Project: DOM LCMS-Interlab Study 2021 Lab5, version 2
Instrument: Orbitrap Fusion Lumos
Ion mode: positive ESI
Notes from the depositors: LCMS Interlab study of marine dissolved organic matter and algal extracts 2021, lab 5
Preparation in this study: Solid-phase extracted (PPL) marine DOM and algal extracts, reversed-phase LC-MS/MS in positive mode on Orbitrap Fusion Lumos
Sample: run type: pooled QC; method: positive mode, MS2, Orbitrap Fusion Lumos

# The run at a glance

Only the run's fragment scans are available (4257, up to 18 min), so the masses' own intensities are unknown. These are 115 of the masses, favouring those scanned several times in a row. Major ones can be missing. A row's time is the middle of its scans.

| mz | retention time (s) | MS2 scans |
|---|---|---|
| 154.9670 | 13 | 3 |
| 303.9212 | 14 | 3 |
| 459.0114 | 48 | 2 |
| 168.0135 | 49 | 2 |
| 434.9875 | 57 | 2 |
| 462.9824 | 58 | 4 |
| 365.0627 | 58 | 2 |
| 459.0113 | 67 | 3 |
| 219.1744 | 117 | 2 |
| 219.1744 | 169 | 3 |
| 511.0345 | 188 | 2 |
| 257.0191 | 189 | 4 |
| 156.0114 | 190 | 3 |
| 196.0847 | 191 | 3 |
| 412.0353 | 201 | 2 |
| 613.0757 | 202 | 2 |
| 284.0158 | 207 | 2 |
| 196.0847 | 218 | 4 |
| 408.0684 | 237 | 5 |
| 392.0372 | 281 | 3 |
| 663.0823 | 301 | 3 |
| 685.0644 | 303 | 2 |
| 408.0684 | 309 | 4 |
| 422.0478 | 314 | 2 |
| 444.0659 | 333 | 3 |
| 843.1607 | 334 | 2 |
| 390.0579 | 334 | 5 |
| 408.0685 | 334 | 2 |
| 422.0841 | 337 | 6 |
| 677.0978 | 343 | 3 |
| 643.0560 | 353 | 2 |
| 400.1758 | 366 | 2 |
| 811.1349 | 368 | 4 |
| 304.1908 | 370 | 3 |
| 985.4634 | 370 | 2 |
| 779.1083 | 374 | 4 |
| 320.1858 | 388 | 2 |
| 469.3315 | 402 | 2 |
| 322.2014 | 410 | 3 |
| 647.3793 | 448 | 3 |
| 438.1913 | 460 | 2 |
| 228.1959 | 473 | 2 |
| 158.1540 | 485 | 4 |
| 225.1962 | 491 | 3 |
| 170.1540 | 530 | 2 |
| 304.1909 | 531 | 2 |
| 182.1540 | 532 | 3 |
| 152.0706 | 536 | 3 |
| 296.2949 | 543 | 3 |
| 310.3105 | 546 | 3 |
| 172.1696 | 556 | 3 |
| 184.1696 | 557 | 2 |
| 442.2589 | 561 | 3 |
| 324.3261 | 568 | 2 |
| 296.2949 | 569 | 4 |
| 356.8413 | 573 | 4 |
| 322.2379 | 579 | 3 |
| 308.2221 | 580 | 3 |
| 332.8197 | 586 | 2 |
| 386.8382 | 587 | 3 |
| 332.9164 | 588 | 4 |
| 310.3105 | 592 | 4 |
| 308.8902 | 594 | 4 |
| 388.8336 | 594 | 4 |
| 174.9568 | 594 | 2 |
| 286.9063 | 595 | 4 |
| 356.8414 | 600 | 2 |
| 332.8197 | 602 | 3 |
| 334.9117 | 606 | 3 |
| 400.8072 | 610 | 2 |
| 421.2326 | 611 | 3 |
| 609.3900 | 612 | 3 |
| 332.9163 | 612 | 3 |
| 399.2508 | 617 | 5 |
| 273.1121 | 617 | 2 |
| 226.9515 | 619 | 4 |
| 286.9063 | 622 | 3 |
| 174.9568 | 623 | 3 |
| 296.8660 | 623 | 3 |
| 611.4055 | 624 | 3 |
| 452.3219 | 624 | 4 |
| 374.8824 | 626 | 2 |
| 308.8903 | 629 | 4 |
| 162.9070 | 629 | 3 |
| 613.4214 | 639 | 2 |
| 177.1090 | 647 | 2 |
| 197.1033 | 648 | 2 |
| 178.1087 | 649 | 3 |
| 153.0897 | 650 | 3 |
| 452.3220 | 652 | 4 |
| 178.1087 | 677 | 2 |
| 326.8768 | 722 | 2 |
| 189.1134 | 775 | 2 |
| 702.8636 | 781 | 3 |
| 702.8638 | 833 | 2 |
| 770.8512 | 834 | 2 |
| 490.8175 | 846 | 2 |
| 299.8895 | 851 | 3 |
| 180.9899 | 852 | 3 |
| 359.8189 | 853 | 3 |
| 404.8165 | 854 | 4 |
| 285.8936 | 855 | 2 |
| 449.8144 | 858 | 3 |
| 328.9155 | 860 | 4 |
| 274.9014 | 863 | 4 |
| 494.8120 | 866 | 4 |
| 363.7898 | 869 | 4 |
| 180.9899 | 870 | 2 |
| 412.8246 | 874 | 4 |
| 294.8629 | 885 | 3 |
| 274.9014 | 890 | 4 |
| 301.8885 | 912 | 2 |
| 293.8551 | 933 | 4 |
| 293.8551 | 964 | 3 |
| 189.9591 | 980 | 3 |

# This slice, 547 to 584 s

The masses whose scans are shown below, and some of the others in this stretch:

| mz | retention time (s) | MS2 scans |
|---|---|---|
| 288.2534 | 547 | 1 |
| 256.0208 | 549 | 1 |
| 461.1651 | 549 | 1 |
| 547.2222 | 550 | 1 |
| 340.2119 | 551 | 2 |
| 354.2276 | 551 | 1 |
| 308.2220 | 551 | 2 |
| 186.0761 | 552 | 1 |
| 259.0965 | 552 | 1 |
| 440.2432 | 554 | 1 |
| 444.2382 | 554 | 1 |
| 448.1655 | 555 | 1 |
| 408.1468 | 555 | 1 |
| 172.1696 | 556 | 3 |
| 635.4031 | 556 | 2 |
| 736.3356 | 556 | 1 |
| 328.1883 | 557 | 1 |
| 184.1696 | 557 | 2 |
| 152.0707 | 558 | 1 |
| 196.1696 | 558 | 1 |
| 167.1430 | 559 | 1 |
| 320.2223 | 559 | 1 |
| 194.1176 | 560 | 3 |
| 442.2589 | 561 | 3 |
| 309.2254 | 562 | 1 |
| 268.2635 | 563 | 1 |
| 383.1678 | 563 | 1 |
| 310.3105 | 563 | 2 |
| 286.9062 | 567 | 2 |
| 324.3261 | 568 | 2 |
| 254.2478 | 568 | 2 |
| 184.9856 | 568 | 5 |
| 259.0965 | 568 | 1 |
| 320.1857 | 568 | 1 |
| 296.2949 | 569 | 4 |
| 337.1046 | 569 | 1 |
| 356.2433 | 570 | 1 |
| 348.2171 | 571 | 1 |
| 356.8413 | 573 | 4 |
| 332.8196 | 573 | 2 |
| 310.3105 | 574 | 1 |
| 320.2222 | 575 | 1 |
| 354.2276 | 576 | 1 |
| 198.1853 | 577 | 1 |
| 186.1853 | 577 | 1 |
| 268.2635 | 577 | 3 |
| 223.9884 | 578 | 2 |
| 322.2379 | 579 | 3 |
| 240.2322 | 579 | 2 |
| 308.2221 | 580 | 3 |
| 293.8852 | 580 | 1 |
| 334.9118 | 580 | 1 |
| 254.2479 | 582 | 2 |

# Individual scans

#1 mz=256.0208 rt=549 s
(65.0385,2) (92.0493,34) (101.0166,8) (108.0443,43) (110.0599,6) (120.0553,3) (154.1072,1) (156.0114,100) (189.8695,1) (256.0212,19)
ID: Neutral formula C9H9N3O2S2 ([M+H]+); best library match Sulfathiazole, SMILES S(=O)(=O)(Nc1nccs1)c1ccc(N)cc1. (Benzenoids / Benzene and substituted derivatives).
Assigned peaks: 65.0385 C5H5+ | 92.0493 C6H6N+ | 101.0166 C3H5N2S+ | 108.0443 C6H6NO+ | 110.0599 C6H8NO+ | 120.0553 C6H6N3+ | 156.0114 C6H6NO2S+ | 256.0212 C9H10N3O2S2+ precursor

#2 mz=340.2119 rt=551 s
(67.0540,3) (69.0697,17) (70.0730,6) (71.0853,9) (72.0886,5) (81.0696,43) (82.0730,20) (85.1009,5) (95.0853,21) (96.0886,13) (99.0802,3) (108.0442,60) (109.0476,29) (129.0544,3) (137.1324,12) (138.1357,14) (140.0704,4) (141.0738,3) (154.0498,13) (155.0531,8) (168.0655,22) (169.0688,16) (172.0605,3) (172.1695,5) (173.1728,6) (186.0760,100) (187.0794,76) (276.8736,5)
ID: The ion is C18H30NO5+. Confidence 1.00.
Assigned peaks: 69.0697 C5H9+ | 71.0853 C5H11+ | 81.0696 C6H9+ | 85.1009 C6H13+ | 95.0853 C7H11+ | 108.0442 C6H6NO+ | 137.1324 C10H17+ | 140.0704 C7H10NO2+ | 154.0498 C7H8NO3+ | 168.0655 C8H10NO3+ | 172.1695 C10H22NO+ | 186.0760 C8H12NO4+

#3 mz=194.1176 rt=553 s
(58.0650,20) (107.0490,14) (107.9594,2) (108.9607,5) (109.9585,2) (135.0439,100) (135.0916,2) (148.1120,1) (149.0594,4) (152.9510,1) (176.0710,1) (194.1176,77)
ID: C11H16NO2+; most likely C11H16NO2 as [M]+. No structure assigned. Confidence 0.87.
Assigned peaks: 58.0650 C3H8N+ | 107.0490 C7H7O+ (C4H9NO lost) | 135.0439 C8H7O2+ (C3H9N lost) | 194.1176 C11H16NO2+ precursor
Chance of each structure for C11H16NO2 [M]+: (4-carboxyphenyl)methyl-trimethylazanium, C[N+](C)(C)Cc1ccc(C(=O)O)cc1, p=57% | (3-carboxyphenyl)methyl-trimethylazanium, C[N+](C)(C)Cc1cccc(C(=O)O)c1, p=6% | other, p=37%

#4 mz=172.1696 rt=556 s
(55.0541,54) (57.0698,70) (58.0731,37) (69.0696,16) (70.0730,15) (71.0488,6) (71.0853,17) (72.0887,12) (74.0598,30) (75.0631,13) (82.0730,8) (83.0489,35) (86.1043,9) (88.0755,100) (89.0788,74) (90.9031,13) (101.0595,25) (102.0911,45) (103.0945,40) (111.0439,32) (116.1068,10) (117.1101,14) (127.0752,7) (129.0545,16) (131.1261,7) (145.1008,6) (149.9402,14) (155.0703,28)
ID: C10H22NO+; most likely C10H21NO as [M+H]+. No structure assigned. Confidence 0.98.
Assigned peaks: 55.0541 C4H7+ | 57.0698 C4H9+ | 69.0696 C5H9+ | 71.0488 C4H7O+ | 71.0853 C5H11+ | 74.0598 C3H8NO+ (C7H14 lost) | 83.0489 C5H7O+ | 88.0755 C4H10NO+ (C6H12 lost) | 102.0911 C5H12NO+ (C5H10 lost) | 116.1068 C6H14NO+ (C4H8 lost)

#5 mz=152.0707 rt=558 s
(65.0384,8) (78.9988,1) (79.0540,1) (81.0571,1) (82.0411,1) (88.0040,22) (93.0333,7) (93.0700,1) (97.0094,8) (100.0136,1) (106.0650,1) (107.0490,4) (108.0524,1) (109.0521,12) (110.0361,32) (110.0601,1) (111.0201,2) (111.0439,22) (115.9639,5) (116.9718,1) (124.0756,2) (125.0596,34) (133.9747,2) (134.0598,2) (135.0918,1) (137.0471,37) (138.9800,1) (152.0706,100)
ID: The ion is C8H10NO2+. Confidence 1.00.
Assigned peaks: 65.0384 C5H5+ (C3H5NO2 lost) | 93.0333 C6H5O+ (C2H5NO lost) | 107.0490 C7H7O+ (CH3NO lost) | 109.0521 C6H7NO+• | 110.0361 C6H6O2+• | 111.0439 C6H7O2+ (C2H3N lost) | 124.0756 C7H10NO+ (CO lost) | 125.0596 C7H9O2+ (HCN lost) | 134.0598 C8H8NO+ (H2O lost) | 137.0471 C7H7NO2+• | 152.0706 C8H10NO2+ precursor

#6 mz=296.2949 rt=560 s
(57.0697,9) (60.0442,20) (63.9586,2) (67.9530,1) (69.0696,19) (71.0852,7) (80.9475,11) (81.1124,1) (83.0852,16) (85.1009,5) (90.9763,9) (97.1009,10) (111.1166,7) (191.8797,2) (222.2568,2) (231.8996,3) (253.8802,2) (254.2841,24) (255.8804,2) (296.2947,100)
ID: The ion is C19H38NO+. Confidence 1.00.
Assigned peaks: 57.0697 C4H9+ | 60.0442 C2H6NO+ | 69.0696 C5H9+ | 71.0852 C5H11+ | 83.0852 C6H11+ | 85.1009 C6H13+ | 97.1009 C7H13+ | 111.1166 C8H15+ | 254.2841 C17H36N+ (C2H2O lost) | 296.2947 C19H38NO+ precursor

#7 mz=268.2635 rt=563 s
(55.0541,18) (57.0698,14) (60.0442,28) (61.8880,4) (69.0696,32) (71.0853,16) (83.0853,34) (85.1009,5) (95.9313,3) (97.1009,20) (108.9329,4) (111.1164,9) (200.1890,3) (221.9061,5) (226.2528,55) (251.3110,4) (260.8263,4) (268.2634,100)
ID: The ion is C17H34NO+. Confidence 1.00.
Assigned peaks: 55.0541 C4H7+ | 57.0698 C4H9+ | 60.0442 C2H6NO+ | 69.0696 C5H9+ | 71.0853 C5H11+ | 83.0853 C6H11+ | 85.1009 C6H13+ | 97.1009 C7H13+ | 111.1164 C8H15+ | 226.2528 C15H32N+ (C2H2O lost) | 268.2634 C17H34NO+ precursor

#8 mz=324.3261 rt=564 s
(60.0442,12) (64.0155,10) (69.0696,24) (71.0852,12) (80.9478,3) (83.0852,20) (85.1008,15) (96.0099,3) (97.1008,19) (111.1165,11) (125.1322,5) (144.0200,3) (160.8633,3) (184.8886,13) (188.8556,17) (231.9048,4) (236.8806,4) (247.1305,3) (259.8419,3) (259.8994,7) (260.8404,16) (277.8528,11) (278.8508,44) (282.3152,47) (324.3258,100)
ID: The ion is C21H42NO+. Confidence 0.96.
Assigned peaks: 60.0442 C2H6NO+ | 69.0696 C5H9+ | 71.0852 C5H11+ | 83.0852 C6H11+ | 85.1008 C6H13+ | 97.1008 C7H13+ | 111.1165 C8H15+ | 125.1322 C9H17+ | 282.3152 C19H40N+ (C2H2O lost) | 324.3258 C21H42NO+ precursor

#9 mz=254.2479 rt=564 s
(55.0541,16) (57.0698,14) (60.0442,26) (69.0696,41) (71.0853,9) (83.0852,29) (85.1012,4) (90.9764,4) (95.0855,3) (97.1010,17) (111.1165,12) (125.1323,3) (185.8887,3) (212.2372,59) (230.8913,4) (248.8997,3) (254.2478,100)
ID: The ion is C16H32NO+. Confidence 1.00.
Assigned peaks: 55.0541 C4H7+ | 57.0698 C4H9+ | 60.0442 C2H6NO+ | 69.0696 C5H9+ | 71.0853 C5H11+ | 83.0852 C6H11+ | 85.1012 C6H13+ | 95.0855 C7H11+ | 97.1010 C7H13+ | 111.1165 C8H15+ | 125.1323 C9H17+ | 212.2372 C14H30N+ (C2H2O lost) | 254.2478 C16H32NO+ precursor

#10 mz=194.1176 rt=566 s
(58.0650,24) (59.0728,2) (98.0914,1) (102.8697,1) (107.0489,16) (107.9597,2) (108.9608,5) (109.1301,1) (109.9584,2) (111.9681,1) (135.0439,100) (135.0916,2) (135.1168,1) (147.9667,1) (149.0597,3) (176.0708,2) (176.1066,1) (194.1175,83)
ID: C11H16NO2+; most likely C11H16NO2 as [M]+. No structure assigned. Confidence 0.87.
Assigned peaks: 58.0650 C3H8N+ | 107.0489 C7H7O+ (C4H9NO lost) | 135.0439 C8H7O2+ (C3H9N lost) | 194.1175 C11H16NO2+ precursor
Chance of each structure for C11H16NO2 [M]+: (4-carboxyphenyl)methyl-trimethylazanium, C[N+](C)(C)Cc1ccc(C(=O)O)cc1, p=57% | (3-carboxyphenyl)methyl-trimethylazanium, C[N+](C)(C)Cc1cccc(C(=O)O)c1, p=6% | other, p=37%

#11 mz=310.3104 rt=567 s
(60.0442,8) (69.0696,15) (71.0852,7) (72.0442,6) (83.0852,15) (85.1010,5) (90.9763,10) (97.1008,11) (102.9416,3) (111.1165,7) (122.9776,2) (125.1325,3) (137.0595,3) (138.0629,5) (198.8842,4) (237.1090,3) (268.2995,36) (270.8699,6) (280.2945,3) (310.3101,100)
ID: The ion is C20H40NO+. Confidence 1.00.
Assigned peaks: 60.0442 C2H6NO+ | 69.0696 C5H9+ | 71.0852 C5H11+ | 72.0442 C3H6NO+ | 83.0852 C6H11+ | 85.1010 C6H13+ | 97.1008 C7H13+ | 111.1165 C8H15+ | 125.1325 C9H17+ | 268.2995 C18H38N+ (C2H2O lost) | 310.3101 C20H40NO+ precursor

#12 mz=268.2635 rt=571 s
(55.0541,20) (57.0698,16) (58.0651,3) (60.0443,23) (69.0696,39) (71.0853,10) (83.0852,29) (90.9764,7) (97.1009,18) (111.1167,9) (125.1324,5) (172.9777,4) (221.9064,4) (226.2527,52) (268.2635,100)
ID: Tentative composition C17H34NO+. Confidence 0.88.
Assigned peaks: 55.0541 C4H7+ | 57.0698 C4H9+ | 58.0651 C3H8N+ | 60.0443 C2H6NO+ | 69.0696 C5H9+ | 71.0853 C5H11+ | 83.0852 C6H11+ | 97.1009 C7H13+ | 111.1167 C8H15+ | 125.1324 C9H17+ | 226.2527 C15H32N+ (C2H2O lost) | 268.2635 C17H34NO+ precursor

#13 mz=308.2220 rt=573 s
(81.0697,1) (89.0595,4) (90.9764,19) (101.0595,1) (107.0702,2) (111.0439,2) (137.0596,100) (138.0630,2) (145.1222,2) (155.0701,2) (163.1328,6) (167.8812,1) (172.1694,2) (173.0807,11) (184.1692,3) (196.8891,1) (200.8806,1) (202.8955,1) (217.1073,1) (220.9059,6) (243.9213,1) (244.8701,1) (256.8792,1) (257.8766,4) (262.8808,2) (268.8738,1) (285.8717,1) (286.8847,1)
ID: The ion is C18H30NO3+. Confidence 1.00. Class: Phenols.
Assigned peaks: 137.0596 C8H9O2+ | 163.1328 C8H19O3+

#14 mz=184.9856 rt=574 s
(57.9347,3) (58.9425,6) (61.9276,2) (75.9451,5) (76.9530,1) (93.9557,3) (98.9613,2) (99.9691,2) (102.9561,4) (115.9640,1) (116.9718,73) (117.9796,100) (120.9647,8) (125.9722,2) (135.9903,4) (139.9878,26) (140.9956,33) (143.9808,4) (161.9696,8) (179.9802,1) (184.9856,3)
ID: Reads as inorganic or metal-containing ion. Confidence 0.80.

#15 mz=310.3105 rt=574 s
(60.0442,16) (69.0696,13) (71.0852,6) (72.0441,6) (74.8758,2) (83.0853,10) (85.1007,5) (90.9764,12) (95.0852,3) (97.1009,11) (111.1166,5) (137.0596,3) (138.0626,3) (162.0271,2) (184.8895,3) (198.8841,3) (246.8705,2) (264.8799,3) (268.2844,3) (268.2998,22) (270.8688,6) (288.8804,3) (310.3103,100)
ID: The ion is C20H40NO+. Confidence 1.00.
Assigned peaks: 60.0442 C2H6NO+ | 69.0696 C5H9+ | 71.0852 C5H11+ | 72.0441 C3H6NO+ | 83.0853 C6H11+ | 85.1007 C6H13+ | 95.0852 C7H11+ | 97.1009 C7H13+ | 111.1166 C8H15+ | 268.2998 C18H38N+ (C2H2O lost) | 310.3103 C20H40NO+ precursor

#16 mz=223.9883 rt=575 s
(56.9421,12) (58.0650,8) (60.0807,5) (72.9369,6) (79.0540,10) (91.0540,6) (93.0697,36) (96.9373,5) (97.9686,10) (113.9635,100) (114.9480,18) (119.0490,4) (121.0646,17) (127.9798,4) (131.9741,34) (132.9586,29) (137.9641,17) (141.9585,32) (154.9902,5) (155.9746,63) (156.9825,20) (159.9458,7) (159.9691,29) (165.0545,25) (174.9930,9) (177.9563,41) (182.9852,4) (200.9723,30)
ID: Reads as inorganic or metal-containing ion. Confidence 0.80.

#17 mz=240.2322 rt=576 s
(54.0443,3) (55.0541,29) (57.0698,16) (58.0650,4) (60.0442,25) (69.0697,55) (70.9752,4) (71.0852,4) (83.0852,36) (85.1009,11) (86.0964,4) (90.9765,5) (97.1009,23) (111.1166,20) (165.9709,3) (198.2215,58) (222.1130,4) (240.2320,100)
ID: The ion is C15H30NO+. Confidence 1.00.
Assigned peaks: 55.0541 C4H7+ | 57.0698 C4H9+ | 58.0650 C3H8N+ | 60.0442 C2H6NO+ | 69.0697 C5H9+ | 71.0852 C5H11+ | 83.0852 C6H11+ | 85.1009 C6H13+ | 86.0964 C5H12N+ | 97.1009 C7H13+ | 111.1166 C8H15+ | 198.2215 C13H28N+ (C2H2O lost) | 240.2320 C15H30NO+ precursor

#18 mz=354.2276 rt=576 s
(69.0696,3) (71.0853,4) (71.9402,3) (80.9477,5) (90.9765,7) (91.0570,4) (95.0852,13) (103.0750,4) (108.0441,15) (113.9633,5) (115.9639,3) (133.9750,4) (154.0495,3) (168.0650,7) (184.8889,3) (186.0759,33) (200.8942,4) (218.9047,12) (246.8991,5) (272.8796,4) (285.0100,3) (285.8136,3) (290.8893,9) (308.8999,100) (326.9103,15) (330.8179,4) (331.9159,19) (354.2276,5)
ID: Tentative composition C19H32NO5+. This ion alone may not settle the call. Some main peaks are unassigned, so the spectrum may be mixed.

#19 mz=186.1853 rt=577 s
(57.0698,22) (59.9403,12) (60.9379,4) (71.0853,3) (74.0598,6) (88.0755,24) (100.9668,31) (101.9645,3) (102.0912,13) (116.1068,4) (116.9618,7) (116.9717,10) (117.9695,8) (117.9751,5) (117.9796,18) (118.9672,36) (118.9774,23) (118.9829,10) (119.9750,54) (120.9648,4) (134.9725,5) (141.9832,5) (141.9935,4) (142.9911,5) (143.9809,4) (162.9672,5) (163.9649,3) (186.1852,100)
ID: C11H24NO+; most likely C11H23NO as [M+H]+. No structure assigned. Some main peaks are unassigned, so the spectrum may be mixed.

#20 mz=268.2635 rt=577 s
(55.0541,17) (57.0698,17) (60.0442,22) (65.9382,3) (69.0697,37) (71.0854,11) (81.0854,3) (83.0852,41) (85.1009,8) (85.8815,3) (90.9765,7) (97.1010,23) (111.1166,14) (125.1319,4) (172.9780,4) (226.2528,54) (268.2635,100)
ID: Tentative composition C17H34NO+. Confidence 0.88.
Assigned peaks: 55.0541 C4H7+ | 57.0698 C4H9+ | 60.0442 C2H6NO+ | 69.0697 C5H9+ | 71.0854 C5H11+ | 83.0852 C6H11+ | 85.1009 C6H13+ | 97.1010 C7H13+ | 111.1166 C8H15+ | 125.1319 C9H17+ | 226.2528 C15H32N+ (C2H2O lost) | 268.2635 C17H34NO+ precursor

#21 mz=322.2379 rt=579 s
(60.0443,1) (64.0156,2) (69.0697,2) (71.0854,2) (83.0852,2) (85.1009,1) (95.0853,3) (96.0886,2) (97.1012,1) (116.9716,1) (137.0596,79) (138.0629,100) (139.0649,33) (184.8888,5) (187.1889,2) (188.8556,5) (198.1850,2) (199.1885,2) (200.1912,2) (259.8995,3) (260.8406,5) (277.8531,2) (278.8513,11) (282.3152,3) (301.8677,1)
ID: The ion is C19H32NO3+. Some main peaks are unassigned, so the spectrum may be mixed.

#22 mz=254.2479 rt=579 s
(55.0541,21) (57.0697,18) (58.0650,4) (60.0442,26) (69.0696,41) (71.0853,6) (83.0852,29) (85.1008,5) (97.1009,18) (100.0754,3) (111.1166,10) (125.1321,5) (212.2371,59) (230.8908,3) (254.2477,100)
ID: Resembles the [M+H-H2O]+ spectrum of N-(10-hydroxy-10-methylundecyl)acetamide (CC(=O)NCCCCCCCCCC(C)(C)O, m/z 226.2165); the precursor differs by +C2H4. That gives C16H32NO+. The scaffold is a hypothesis.
Assigned peaks: 55.0541 C4H7+ | 57.0697 C4H9+ | 60.0442 C2H6NO+ | 69.0696 C5H9+ | 71.0853 C5H11+ | 83.0852 C6H11+ | 85.1008 C6H13+ | 97.1009 C7H13+ | 100.0754 C5H10NO+ | 111.1166 C8H15+ | 125.1321 C9H17+ | 212.2371 C14H30N+ (C2H2O lost) | 254.2477 C16H32NO+ precursor

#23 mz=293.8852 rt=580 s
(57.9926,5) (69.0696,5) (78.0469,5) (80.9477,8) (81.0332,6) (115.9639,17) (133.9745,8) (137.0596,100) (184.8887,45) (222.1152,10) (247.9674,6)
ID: Formula: undetermined. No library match.

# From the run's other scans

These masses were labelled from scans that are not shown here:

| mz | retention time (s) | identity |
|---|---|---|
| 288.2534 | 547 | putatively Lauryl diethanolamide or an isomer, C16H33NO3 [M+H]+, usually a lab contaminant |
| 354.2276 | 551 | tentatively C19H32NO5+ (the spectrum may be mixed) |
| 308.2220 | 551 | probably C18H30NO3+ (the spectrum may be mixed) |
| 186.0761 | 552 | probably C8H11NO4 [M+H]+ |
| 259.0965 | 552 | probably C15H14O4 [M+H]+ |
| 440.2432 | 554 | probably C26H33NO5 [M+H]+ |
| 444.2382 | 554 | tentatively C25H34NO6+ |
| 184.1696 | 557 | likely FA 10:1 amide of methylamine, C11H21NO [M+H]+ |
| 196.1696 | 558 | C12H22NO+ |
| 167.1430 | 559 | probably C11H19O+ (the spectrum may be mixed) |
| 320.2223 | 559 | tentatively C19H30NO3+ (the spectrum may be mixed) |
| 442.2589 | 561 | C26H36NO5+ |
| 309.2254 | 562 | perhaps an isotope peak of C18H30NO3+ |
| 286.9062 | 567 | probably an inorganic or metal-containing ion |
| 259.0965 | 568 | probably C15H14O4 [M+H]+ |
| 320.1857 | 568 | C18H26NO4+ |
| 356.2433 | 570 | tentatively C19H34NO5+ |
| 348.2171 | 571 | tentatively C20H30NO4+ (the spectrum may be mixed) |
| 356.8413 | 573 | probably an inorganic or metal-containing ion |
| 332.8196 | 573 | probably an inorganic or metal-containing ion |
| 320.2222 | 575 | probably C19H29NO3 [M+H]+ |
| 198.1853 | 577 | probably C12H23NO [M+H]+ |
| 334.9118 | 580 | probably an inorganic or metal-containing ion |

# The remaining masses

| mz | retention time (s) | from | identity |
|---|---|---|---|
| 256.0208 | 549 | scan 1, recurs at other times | putatively Sulfathiazole, C9H9N3O2S2 [M+H]+, often an added standard (perhaps background, or a peak's tail) |
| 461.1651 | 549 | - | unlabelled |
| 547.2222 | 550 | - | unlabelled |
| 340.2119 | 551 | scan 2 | C18H30NO5+ |
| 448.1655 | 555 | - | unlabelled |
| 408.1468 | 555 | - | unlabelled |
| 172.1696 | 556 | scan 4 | probably C10H21NO [M+H]+ |
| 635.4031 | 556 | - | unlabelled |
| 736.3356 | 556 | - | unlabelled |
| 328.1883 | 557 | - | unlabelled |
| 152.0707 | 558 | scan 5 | C8H10NO2+ |
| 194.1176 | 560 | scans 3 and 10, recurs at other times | probably C11H16NO2 [M]+ (perhaps background, or a peak's tail) |
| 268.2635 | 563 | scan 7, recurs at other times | C17H34NO+ (perhaps background, or a peak's tail) |
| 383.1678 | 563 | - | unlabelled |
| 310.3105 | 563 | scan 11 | C20H40NO+ |
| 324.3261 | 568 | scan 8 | C21H42NO+ |
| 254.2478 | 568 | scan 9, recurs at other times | C16H32NO+ (perhaps background, or a peak's tail) |
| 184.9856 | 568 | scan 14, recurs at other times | probably an inorganic or metal-containing ion (perhaps background, or a peak's tail) |
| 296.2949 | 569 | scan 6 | C19H38NO+ |
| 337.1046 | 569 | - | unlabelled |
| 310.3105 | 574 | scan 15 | C20H40NO+ |
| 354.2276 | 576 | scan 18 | tentatively C19H32NO5+ (the spectrum may be mixed) |
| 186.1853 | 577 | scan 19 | probably C11H23NO [M+H]+ (the spectrum may be mixed) |
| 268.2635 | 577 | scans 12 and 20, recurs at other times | tentatively C17H34NO+ (perhaps background, or a peak's tail) |
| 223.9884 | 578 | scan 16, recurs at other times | probably an inorganic or metal-containing ion (perhaps background, or a peak's tail) |
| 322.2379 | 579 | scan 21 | probably C19H32NO3+ (the spectrum may be mixed) |
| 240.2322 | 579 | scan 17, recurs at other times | C15H30NO+ (perhaps background, or a peak's tail) |
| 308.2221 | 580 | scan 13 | C18H30NO3+ |
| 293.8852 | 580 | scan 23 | unlabelled |
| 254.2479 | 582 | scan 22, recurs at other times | C16H32NO+ (perhaps background, or a peak's tail) |